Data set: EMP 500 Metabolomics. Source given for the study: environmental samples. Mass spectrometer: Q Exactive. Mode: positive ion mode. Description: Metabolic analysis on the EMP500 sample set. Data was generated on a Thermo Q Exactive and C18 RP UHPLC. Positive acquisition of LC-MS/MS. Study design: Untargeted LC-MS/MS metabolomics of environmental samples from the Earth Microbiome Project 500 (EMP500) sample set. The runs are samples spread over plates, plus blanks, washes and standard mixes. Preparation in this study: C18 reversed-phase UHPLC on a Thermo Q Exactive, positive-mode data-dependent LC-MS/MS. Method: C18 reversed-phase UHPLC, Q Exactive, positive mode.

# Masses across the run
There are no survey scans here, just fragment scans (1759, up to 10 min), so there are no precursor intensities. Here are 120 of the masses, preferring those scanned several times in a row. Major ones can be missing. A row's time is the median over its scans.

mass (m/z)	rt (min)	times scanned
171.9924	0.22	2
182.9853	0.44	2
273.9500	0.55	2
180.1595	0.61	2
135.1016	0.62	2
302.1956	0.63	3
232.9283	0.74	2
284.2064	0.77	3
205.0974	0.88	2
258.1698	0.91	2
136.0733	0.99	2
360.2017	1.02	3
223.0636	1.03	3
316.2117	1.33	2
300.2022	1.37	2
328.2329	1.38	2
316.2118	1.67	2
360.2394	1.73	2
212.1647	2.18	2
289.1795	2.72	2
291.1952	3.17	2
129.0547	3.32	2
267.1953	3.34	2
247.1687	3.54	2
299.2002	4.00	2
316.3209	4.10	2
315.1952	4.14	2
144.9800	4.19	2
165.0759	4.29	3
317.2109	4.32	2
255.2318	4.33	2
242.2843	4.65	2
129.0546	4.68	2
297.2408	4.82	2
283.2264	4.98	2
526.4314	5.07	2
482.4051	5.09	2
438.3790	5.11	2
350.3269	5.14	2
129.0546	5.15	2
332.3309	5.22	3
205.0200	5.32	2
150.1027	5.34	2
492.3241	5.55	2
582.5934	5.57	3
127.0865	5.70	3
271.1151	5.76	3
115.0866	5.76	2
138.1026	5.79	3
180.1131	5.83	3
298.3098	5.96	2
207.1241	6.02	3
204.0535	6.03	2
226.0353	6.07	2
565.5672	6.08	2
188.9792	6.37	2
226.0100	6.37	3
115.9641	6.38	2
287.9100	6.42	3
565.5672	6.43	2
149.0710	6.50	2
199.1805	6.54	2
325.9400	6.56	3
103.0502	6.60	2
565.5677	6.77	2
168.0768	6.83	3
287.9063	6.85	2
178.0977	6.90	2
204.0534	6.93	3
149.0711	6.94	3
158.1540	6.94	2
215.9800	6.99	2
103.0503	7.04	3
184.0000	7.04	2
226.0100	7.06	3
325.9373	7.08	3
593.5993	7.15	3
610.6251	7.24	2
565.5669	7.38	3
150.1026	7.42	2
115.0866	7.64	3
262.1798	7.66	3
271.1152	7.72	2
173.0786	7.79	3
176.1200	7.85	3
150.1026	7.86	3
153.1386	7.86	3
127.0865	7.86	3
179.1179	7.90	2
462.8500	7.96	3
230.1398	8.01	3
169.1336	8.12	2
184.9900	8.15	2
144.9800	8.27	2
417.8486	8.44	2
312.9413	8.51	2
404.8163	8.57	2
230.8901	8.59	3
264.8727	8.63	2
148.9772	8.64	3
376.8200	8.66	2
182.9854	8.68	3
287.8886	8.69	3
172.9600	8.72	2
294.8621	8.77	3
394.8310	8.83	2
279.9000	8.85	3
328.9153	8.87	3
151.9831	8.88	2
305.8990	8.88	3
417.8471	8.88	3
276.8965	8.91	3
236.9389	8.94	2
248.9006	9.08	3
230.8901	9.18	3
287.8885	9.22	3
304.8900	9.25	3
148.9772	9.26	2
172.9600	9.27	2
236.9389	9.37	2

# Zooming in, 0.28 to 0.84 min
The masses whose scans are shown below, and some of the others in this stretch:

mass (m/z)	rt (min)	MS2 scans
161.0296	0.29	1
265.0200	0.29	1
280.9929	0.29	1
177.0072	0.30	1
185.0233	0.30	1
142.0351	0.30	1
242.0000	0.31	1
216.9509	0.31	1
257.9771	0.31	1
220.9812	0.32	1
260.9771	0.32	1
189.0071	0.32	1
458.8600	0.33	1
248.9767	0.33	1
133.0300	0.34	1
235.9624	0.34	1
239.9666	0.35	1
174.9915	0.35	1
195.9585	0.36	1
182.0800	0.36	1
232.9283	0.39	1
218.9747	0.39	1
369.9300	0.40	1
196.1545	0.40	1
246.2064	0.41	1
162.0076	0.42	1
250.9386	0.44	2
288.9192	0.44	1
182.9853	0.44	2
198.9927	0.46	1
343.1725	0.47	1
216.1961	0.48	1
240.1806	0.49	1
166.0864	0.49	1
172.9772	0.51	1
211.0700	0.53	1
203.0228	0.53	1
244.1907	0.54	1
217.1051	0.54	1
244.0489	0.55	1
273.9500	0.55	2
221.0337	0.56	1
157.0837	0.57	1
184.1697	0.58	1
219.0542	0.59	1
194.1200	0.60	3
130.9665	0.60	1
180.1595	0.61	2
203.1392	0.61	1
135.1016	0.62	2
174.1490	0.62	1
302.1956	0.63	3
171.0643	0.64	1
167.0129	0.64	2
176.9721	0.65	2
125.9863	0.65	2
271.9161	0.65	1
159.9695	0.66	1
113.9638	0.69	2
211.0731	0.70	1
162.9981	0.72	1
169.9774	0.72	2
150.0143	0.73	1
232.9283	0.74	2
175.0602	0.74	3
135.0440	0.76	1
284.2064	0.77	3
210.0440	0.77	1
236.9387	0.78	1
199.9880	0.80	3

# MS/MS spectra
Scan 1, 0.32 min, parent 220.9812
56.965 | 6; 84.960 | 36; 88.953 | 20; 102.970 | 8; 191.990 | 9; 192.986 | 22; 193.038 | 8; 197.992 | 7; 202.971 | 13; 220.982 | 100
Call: Precursor loses H2O to 202.971, CO to 192.986. No formula scored well. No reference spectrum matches.

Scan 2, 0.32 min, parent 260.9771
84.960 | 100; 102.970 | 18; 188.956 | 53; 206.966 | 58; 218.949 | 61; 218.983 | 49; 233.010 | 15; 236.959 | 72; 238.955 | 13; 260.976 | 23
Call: Likely inorganic or metal-containing ion. Confidence 0.65.

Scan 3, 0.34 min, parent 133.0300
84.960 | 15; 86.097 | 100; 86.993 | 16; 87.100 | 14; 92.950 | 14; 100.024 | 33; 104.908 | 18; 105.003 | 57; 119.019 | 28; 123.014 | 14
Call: No formula scored well. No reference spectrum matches.

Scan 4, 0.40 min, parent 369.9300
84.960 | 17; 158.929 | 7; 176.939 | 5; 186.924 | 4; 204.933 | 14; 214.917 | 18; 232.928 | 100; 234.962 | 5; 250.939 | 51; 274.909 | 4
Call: Likely inorganic or metal-containing ion. Confidence 0.65.

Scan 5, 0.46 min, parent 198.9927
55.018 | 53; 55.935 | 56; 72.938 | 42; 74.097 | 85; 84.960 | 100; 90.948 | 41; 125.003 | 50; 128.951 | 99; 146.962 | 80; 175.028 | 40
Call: Likely inorganic or metal-containing ion. Confidence 0.65.

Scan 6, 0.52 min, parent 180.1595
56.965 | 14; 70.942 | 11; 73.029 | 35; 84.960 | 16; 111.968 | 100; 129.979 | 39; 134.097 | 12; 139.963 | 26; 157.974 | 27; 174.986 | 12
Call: Likely inorganic or metal-containing ion. Confidence 0.80.

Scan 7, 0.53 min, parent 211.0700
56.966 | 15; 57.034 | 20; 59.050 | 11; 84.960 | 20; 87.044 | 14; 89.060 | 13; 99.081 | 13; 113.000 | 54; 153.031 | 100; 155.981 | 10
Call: Low-mass fragments fit 89.060 C4H9O2+, 87.044 C4H7O2+, 59.050 C3H7O+, 57.034 C3H5O+. No formula scored well. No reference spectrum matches.

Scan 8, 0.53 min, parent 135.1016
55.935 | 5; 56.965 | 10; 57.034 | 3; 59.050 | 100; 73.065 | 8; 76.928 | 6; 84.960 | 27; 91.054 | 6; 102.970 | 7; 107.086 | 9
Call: Ion C6H15O3+, likely [M+H]+ of C6H14O3; structure open. Confidence 0.91. Likely class: Organooxygen compounds. A better scan would help confirm this.
Ranked candidates for C6H14O3 [M+H]+:
Diglyme, COCCOCCOC: 4%
poly(propylene glycol) macromolecule, CC(O)COC(C)CO: 3%
1,1'-oxydi-2-propanol, CC(O)COCC(C)O: 3%
none of these: 90%
Peak assignments:
59.050: C3H7O+ (loss of C3H8O2)
73.065: C4H9O+ (loss of C2H6O2)

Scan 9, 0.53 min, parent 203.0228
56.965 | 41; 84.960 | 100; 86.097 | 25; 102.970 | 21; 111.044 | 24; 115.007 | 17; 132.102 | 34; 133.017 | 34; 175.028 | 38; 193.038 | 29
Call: Probably not a sample metabolite as such: calcium adduct ion, CaC6H11O5+. Confidence 0.66.

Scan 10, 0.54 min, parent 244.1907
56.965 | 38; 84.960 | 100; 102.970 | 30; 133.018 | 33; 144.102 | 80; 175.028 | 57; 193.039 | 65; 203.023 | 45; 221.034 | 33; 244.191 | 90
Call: Tentative composition C13H26NO3+. Some main peaks are unassigned, so the spectrum may be mixed.

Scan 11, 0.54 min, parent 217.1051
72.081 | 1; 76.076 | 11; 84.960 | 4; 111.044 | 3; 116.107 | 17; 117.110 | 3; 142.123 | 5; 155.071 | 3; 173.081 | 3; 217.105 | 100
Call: Tentative composition C9H14N4NaO+. A better scan would help confirm this.

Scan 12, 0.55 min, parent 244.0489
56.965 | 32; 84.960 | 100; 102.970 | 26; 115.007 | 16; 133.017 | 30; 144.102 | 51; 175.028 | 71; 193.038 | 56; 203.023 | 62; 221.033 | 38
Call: Probably not a sample metabolite as such: calcium adduct ion, CaC8H14NO5+. Confidence 0.81.

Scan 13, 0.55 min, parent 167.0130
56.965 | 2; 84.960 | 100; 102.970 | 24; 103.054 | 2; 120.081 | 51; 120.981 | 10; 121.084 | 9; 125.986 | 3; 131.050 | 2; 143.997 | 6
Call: Probably not a sample metabolite as such: calcium adduct ion, CaC5H7N2O2+. Confidence 0.86.

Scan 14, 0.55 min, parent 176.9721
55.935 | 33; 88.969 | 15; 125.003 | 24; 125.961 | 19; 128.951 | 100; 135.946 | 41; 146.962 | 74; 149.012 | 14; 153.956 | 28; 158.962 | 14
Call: Likely inorganic or metal-containing ion. Confidence 0.80.

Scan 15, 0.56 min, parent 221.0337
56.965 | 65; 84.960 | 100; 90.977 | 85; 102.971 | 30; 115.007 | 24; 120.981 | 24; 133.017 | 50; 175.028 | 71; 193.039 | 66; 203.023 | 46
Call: Probably not a sample metabolite as such: calcium adduct ion, CaC6H13O6+. Confidence 0.86.

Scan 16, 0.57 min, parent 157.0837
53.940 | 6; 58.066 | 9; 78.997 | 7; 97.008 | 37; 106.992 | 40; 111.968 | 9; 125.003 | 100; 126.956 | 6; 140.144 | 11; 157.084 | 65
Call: Comes out with scan 8, and together they fit one molecule, C6H14O3, as [M+H]+ there and [M+Na]+ here. That would make the ion C6H14NaO3+.

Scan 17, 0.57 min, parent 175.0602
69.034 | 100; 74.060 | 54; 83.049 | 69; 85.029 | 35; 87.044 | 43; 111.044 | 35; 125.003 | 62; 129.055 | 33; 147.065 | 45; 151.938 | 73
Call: Ion C7H11O5+, likely [M+H]+ of C7H10O5; structure open. Confidence 0.70.
Ranked candidates:
O=COC1COC2C(O)COC12 as [M+H]+: 41%
[2-(3,4-dihydroxyoxolan-2-yl)-2-hydroxyethyl] formate, O=COCC(O)C1OCC(O)C1O as [M+H-H2O]+: 6%
3,5,10,11-tetraoxatricyclo[6.2.1.02,6]undecan-7-ol, OC1C2COC(O2)C2OCOC12 as [M+H]+: 6%
none of these: 47%
Peak assignments:
69.034: C4H5O+
83.049: C5H7O+ (loss of C2H4O4)
85.029: C4H5O2+ (loss of C3H6O3)
87.044: C4H7O2+ (loss of C3H4O3)
111.044: C6H7O2+ (loss of CH2O2 + H2O)
129.055: C6H9O3+ (loss of CH2O2)
147.065: C6H11O4+ (loss of CO)

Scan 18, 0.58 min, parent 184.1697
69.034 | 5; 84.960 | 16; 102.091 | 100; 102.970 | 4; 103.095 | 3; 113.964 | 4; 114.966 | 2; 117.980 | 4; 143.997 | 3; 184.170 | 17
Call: Ion C11H22NO+, likely [M+H]+ of C11H21NO; structure open. Confidence 0.81.
Peak assignments:
69.034: C4H5O+
102.091: C5H12NO+ (loss of C6H10)
184.170: precursor

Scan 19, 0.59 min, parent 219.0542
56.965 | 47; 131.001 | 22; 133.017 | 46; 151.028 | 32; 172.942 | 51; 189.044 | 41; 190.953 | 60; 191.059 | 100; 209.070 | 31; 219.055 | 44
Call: Probably not a sample metabolite as such: calcium adduct ion, CaC7H15O5+. Confidence 0.52.

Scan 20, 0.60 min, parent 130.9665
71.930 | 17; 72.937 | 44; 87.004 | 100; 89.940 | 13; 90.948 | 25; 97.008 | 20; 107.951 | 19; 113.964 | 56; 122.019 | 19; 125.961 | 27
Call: Probably not a sample metabolite as such: iron adduct ion, FeC2H5NO2+. Confidence 0.97.

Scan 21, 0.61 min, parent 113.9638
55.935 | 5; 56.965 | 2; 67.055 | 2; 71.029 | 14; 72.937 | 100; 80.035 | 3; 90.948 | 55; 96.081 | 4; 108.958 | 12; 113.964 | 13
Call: Probably not a sample metabolite as such: iron adduct ion, FeC2H4NO+. Confidence 0.97.

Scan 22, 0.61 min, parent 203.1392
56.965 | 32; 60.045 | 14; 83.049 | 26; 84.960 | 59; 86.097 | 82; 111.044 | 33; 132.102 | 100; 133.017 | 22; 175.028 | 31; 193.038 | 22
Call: Ion C9H19N2O3+, likely [M+H]+ of C9H18N2O3; structure open. Confidence 0.87. Likely class: Carboxylic acids and derivatives.
Ranked candidates for C9H18N2O3 [M+H]+:
Ala-Ile, CCC(C)C(NC(=O)C(C)N)C(=O)O: 35%
Ala-Leu, CC(C)CC(NC(=O)C(C)N)C(=O)O: 19%
none of these: 46%
Peak assignments:
60.045: C2H6NO+
83.049: C5H7O+
86.097: C5H12N+
111.044: C6H7O2+
132.102: C6H14NO2+ (loss of C3H5NO)

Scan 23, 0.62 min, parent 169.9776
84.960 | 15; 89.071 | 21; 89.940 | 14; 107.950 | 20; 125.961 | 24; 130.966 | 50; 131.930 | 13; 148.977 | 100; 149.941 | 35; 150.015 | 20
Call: Likely inorganic or metal-containing ion. Confidence 0.80.

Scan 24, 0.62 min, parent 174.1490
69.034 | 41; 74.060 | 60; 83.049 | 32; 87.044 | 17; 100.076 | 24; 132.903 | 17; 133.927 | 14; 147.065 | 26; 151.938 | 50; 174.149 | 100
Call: [M+H]+ of C9H19NO2; probably CC1(C)CC(O)CC(C)(C)N1O or a near isomer. Confidence 0.78.
Ranked candidates for C9H19NO2 [M+H]+:
CC1(C)CC(O)CC(C)(C)N1O: 42%
1-methoxy-2,2,5,5-tetramethylpyrrolidin-3-ol, CON1C(C)(C)CC(O)C1(C)C: 5%
3,3,7,7-tetramethyloxazepan-5-ol, CC1(C)CC(O)CC(C)(C)ON1: 3%
none of these: 50%
Peak assignments:
69.034: C4H5O+
74.060: C3H8NO+
83.049: C5H7O+
87.044: C4H7O2+ (loss of C5H13N)
100.076: C5H10NO+ (loss of C4H10O)
174.149: precursor

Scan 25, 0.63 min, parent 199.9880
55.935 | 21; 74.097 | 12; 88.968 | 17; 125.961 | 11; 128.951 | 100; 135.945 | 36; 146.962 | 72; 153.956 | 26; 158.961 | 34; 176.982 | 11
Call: Likely inorganic or metal-containing ion. Confidence 0.80.

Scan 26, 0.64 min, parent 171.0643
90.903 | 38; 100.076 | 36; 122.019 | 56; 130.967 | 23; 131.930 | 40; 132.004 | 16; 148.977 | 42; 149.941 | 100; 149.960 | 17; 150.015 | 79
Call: Tentative composition C8H11O4+. A better scan would help confirm this. Some main peaks are unassigned, so the spectrum may be mixed.

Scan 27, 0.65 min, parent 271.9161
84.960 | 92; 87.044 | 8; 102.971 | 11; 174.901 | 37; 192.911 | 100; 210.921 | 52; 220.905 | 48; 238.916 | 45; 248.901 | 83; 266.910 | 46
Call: Likely inorganic or metal-containing ion. Confidence 0.80.

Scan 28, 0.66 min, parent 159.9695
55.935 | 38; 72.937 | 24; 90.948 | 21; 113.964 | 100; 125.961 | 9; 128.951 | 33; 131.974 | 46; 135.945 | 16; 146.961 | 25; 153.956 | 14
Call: Likely inorganic or metal-containing ion. Confidence 0.80.

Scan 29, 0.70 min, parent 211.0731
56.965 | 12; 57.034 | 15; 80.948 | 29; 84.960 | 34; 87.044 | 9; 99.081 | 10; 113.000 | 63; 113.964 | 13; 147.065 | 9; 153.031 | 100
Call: Low-mass fragments fit 99.081 C6H11O+, 87.044 C4H7O2+, 57.034 C3H5O+. No formula scored well. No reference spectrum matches.

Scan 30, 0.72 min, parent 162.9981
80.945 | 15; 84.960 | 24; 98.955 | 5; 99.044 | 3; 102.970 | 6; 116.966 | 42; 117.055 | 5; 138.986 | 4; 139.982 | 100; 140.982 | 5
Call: Likely inorganic or metal-containing ion. A better scan would help confirm this. Confidence 0.78.

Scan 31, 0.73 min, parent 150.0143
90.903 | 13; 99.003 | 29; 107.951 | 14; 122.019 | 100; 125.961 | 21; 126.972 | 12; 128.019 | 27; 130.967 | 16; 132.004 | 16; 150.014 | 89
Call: Likely inorganic or metal-containing ion. A better scan would help confirm this. Confidence 0.78.

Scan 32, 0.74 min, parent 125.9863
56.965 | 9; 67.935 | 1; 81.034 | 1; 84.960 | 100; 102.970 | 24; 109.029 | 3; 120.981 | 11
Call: Probably not a sample metabolite as such: calcium adduct ion, CaC3H4NO2+. Confidence 0.65.

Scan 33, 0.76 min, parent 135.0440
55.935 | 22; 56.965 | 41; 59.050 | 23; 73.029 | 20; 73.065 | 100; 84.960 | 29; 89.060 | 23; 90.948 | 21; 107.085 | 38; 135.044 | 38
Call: Tentative composition C8H7O2+. A better scan would help confirm this. Some main peaks are unassigned, so the spectrum may be mixed.

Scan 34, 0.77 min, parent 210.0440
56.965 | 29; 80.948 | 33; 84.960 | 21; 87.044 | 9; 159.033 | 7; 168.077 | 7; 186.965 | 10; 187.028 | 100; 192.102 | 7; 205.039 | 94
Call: Probably not a sample metabolite as such: calcium adduct ion, CaC8H12NO3+. Confidence 0.65.

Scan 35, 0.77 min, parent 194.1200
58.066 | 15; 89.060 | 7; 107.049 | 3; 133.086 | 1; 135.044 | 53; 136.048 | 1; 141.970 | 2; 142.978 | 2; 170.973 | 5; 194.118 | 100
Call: Ion C11H16NO2+, likely [M+H]+ of C11H15NO2; structure open. Confidence 0.84.
Ranked candidates for C11H15NO2 [M+H]+:
Butyl 4-aminobenzoate, CCCCOC(=O)c1ccc(N)cc1: 20%
pentyl pyridine-4-carboxylate, CCCCCOC(=O)c1ccncc1: 4%
none of these: 76%
Peak assignments:
58.066: C3H8N+
107.049: C7H7O+ (loss of C4H9NO)
135.044: C8H7O2+ (loss of C3H9N)
194.118: precursor

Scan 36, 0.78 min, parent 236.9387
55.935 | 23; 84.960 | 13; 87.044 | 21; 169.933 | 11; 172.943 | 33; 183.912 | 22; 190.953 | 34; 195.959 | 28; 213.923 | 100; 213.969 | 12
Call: Likely inorganic or metal-containing ion. Confidence 0.80.

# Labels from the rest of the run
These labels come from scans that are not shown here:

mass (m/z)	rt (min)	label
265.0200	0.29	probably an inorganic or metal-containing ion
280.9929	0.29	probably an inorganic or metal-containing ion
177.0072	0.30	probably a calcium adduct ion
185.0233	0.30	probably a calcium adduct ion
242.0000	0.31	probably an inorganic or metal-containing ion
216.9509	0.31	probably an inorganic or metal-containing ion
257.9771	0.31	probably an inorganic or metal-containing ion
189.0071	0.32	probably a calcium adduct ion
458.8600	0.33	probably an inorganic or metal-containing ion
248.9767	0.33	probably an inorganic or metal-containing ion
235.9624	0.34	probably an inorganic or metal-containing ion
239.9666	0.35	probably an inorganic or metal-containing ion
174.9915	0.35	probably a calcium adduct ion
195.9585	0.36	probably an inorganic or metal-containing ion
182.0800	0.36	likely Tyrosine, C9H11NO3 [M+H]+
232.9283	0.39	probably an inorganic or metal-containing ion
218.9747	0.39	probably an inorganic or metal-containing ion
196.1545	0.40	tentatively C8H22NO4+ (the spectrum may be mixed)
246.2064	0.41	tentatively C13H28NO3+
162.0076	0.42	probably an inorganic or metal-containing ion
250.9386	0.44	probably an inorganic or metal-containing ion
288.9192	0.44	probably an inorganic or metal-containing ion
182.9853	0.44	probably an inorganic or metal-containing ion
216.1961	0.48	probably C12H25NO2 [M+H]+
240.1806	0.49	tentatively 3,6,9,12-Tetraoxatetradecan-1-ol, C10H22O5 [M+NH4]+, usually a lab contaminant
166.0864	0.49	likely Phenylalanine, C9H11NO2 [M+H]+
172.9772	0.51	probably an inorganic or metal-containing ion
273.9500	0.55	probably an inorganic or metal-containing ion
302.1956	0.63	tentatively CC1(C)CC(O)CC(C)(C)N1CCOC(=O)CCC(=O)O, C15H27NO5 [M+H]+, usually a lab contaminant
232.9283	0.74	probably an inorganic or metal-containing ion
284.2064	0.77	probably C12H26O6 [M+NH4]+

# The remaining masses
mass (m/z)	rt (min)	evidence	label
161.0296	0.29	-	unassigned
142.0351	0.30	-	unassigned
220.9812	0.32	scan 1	unassigned
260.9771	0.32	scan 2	probably an inorganic or metal-containing ion
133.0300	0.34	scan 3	unassigned
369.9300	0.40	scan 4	probably an inorganic or metal-containing ion
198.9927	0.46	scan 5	probably an inorganic or metal-containing ion
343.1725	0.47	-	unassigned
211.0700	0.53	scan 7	unassigned
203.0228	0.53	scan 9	probably a calcium adduct ion
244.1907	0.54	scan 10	tentatively C13H26NO3+ (the spectrum may be mixed)
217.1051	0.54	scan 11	tentatively C9H14N4NaO+
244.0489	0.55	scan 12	probably a calcium adduct ion
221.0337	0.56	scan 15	probably a calcium adduct ion
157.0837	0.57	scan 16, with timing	probably [M+Na]+ of the molecule that gives 135.1016 (C6H14O3)
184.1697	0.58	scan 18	probably C11H21NO [M+H]+
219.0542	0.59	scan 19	probably a calcium adduct ion
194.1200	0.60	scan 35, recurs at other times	probably C11H15NO2 [M+H]+ (perhaps background, or a peak's tail)
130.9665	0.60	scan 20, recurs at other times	probably an iron adduct ion (perhaps background, or a peak's tail)
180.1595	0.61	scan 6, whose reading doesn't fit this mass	unassigned
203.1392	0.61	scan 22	probably C9H18N2O3 [M+H]+
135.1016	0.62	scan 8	probably C6H14O3 [M+H]+
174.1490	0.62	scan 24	likely CC1(C)CC(O)CC(C)(C)N1O or an isomer, C9H19NO2 [M+H]+
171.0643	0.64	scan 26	tentatively C8H11O4+ (the spectrum may be mixed)
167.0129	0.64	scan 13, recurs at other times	probably a calcium adduct ion (perhaps background, or a peak's tail)
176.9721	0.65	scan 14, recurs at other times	probably an inorganic or metal-containing ion (perhaps background, or a peak's tail)
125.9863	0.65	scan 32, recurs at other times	probably a calcium adduct ion (perhaps background, or a peak's tail)
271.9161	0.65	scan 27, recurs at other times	probably an inorganic or metal-containing ion (perhaps background, or a peak's tail)
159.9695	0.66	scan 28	probably an inorganic or metal-containing ion
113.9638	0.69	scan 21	probably an iron adduct ion
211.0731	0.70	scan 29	unassigned
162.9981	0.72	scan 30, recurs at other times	probably an inorganic or metal-containing ion (perhaps background, or a peak's tail)
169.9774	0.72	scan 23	probably an inorganic or metal-containing ion
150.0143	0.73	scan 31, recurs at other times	probably an inorganic or metal-containing ion (perhaps background, or a peak's tail)
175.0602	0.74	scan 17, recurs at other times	probably C7H10O5 [M+H]+ (perhaps background, or a peak's tail)
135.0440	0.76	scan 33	tentatively C8H7O2+ (the spectrum may be mixed)
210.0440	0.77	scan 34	probably a calcium adduct ion
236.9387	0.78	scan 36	probably an inorganic or metal-containing ion
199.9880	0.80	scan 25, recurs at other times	probably an inorganic or metal-containing ion (perhaps background, or a peak's tail)

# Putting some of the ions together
- At 0.62 min, 2 masses probably come from one molecule, C6H14O3: 135.1016 [M+H]+ and 157.0837 [M+Na]+.